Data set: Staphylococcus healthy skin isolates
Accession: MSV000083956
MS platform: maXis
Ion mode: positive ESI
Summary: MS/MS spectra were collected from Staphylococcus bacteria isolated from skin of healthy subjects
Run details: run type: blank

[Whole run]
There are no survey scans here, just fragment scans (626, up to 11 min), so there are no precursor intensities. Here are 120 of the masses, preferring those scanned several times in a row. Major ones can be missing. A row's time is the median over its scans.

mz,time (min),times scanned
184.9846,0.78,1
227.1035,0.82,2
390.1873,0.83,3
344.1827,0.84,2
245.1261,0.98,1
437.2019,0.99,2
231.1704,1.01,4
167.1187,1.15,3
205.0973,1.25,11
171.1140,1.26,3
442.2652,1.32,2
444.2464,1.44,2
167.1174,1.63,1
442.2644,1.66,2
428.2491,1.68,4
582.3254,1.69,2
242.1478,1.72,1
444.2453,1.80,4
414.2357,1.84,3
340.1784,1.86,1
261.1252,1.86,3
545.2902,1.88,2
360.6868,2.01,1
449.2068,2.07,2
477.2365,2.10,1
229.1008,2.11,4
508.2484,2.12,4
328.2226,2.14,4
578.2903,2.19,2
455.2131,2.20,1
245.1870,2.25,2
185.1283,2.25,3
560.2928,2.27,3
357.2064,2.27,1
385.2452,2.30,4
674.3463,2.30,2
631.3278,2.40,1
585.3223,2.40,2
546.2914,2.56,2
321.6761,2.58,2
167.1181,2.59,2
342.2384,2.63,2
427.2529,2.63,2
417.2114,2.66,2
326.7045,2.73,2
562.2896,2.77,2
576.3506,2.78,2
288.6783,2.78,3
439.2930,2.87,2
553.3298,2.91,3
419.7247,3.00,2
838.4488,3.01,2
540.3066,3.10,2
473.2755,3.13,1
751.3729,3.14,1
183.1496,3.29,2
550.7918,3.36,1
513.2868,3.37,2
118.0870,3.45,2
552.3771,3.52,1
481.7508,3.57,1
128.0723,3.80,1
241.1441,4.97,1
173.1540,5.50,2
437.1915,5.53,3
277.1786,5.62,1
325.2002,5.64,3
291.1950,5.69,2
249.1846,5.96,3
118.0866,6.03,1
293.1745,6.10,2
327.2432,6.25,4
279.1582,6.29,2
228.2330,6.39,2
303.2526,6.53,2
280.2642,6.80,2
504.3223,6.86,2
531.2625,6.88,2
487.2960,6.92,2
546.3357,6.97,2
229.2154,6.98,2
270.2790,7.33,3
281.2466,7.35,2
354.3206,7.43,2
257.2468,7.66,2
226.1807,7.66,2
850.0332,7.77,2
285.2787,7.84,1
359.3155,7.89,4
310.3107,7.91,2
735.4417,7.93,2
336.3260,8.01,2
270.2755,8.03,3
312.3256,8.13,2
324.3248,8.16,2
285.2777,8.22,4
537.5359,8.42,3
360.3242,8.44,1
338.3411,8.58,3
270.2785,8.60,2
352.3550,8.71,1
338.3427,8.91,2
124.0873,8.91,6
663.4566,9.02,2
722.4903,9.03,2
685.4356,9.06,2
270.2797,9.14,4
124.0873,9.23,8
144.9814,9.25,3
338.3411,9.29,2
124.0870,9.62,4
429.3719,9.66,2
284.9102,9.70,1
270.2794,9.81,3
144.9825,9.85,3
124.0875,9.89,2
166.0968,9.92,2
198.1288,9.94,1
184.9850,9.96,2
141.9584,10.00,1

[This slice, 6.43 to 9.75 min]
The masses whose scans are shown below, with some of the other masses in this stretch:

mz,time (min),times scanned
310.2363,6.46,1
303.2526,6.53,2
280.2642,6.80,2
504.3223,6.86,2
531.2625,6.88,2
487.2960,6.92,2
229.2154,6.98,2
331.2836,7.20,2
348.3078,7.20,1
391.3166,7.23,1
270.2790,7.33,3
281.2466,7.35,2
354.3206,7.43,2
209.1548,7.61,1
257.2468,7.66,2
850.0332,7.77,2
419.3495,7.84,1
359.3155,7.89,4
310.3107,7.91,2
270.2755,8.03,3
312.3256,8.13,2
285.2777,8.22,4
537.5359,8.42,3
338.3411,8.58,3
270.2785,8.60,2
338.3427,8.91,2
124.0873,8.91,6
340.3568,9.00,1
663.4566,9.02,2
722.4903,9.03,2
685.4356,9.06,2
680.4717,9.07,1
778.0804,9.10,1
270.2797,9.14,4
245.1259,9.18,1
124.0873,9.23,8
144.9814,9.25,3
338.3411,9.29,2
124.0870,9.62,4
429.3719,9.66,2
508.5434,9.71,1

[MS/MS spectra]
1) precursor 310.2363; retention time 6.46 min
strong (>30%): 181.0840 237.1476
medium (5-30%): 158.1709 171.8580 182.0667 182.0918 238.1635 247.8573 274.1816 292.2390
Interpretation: Tentative composition C18H32NO3+. Estimated probability 0.51.
Peak assignments: 237.1476: C14H21O3+; 181.0840: C10H13O3+

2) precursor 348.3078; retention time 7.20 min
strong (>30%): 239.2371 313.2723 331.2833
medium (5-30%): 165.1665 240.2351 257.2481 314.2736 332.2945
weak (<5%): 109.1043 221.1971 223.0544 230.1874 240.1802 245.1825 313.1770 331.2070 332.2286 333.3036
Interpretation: A weak lead: MG 16:0, C19H38O4, [M+NH4]+. Estimated probability 0.54.
Peak assignments: 331.2833: C19H39O4+; 313.2723: C19H37O3+; 257.2481: C16H33O2+; 239.2371: C16H31O+

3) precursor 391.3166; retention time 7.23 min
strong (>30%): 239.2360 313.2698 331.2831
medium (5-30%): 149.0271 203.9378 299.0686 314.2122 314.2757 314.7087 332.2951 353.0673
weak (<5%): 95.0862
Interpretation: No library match. Formula: undetermined. Neutral losses: C6H6 to 313.2698.

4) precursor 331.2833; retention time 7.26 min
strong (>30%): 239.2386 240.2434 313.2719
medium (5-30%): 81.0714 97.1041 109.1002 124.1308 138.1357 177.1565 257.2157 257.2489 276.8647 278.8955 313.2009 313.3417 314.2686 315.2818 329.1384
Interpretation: Comes out with scan 2, and the two masses fit one molecule, C19H38O4, as [M+NH4]+ there and [M+H]+ here. A weak lead: MG 16:0, C19H38O4, [M+H]+. Estimated probability 0.59.
Peak assignments: 313.2719: C19H37O3+; 257.2489: C16H33O2+; 239.2386: C16H31O+; 109.1002: C8H13+; 81.0714: C6H9+

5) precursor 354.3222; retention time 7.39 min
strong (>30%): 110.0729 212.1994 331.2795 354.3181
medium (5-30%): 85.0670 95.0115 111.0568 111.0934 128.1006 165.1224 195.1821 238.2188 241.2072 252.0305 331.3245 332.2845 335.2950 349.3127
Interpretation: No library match. Formula: undetermined. By mass alone: 111.0934 C6H11N2+, 111.0568 C5H7N2O+.

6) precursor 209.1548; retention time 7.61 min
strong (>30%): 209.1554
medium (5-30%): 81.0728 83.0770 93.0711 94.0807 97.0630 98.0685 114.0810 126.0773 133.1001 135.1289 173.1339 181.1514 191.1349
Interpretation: Tentative composition C13H21O2+. This scan alone may not settle the call.

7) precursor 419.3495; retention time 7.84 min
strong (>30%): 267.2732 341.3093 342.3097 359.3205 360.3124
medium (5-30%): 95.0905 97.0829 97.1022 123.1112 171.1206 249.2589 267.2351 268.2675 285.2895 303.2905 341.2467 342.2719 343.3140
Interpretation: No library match. Formula: undetermined. By mass alone: 97.1022 C7H13+.

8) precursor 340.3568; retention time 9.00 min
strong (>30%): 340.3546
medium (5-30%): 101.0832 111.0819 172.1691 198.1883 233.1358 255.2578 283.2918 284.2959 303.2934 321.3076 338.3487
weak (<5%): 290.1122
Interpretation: Tentative composition C22H46NO+. This scan alone may not settle the call.

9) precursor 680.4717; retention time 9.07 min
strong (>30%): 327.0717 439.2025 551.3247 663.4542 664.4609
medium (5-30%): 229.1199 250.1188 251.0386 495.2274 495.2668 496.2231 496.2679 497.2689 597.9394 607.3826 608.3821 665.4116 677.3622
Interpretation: Tentative composition C42H67NO4P+. This scan alone may not settle the call. Estimated probability 0.78.
Peak assignments: 663.4542: C42H64O4P+; 608.3821: C37H55NO4P+; 551.3247: C34H48O4P+; 495.2668: C30H40O4P+; 439.2025: C26H32O4P+; 250.1188: C10H21NO4P+

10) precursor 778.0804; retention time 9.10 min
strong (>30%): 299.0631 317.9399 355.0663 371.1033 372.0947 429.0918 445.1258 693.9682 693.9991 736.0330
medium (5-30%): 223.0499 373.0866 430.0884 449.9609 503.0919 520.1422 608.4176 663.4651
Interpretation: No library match. Formula: undetermined. Neutral losses: C3H6 to 736.0330.

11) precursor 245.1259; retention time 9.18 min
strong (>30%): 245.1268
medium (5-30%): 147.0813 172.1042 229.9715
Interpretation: Ion formula C14H17N2O2+; adduct and structure open. This scan alone may not settle the call.

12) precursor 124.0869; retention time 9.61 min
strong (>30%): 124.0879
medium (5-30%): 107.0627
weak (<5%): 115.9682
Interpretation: Tentative composition C6H10N3+. May be an in-source fragment.

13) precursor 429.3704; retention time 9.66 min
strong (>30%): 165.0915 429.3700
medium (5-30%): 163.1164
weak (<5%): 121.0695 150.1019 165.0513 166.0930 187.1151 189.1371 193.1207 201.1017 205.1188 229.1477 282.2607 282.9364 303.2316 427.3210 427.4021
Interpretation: Tentative composition C29H49O2+. Estimated probability 0.66.
Peak assignments: 429.3700: C29H49O2+ precursor; 303.2316: C20H31O2+; 193.1207: C12H17O2+; 165.0915: C10H13O2+

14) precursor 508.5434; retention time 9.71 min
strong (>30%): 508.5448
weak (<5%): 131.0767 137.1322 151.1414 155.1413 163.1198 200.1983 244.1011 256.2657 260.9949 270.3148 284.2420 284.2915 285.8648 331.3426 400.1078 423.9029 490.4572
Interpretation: Tentative composition C34H70NO+.

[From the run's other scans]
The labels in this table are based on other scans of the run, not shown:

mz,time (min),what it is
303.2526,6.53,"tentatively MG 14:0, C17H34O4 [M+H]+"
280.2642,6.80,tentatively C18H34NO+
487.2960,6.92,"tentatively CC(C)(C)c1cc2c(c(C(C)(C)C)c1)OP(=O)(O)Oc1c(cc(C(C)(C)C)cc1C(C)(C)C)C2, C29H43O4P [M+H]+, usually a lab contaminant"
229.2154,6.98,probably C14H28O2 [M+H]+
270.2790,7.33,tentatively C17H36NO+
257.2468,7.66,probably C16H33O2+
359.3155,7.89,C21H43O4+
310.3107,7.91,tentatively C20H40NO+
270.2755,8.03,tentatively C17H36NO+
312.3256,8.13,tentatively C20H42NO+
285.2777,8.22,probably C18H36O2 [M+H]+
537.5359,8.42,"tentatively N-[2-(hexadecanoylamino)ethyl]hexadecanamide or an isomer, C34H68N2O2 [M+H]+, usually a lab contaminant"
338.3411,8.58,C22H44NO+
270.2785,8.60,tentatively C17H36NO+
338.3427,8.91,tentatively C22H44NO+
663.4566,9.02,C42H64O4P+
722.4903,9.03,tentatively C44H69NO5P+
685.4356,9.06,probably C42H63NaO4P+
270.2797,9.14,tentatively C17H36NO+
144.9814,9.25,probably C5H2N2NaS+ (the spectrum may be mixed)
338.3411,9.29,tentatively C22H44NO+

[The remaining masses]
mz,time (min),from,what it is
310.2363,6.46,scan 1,tentatively C18H32NO3+
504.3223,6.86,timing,"probably [M+NH4]+ of the molecule that gives 487.2960 (C29H43O4P), usually a lab contaminant"
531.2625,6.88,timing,"probably [M+2Na-H]+ of the molecule that gives 487.2960 (C29H43O4P), usually a lab contaminant"
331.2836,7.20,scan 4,"tentatively MG 16:0, C19H38O4 [M+H]+"
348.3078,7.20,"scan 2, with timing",probably [M+NH4]+ of the molecule that gives 331.2836 (tentatively MG 16:0)
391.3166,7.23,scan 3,unassigned
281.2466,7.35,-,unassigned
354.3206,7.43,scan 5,unassigned
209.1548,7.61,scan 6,tentatively C13H21O2+
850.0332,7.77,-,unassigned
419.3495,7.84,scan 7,unassigned
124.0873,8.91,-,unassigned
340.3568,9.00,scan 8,tentatively C22H46NO+
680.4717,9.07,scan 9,tentatively C42H67NO4P+
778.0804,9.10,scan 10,unassigned
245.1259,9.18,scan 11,probably C14H17N2O2+
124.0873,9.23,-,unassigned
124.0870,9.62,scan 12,tentatively C6H10N3+
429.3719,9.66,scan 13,tentatively C29H49O2+
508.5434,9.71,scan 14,tentatively C34H70NO+

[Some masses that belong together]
- At 6.92 min, 3 masses probably come from one molecule, tentatively CC(C)(C)c1cc2c(c(C(C)(C)C)c1)OP(=O)(O)Oc1c(cc(C(C)(C)C)cc1C(C)(C)C)C2 (C29H43O4P), usually a lab contaminant: 487.2960 [M+H]+, 504.3223 [M+NH4]+ and 531.2625 [M+2Na-H]+.
- At 7.20 min, 2 masses probably come from one molecule, tentatively MG 16:0 (C19H38O4): 331.2836 [M+H]+ and 348.3078 [M+NH4]+.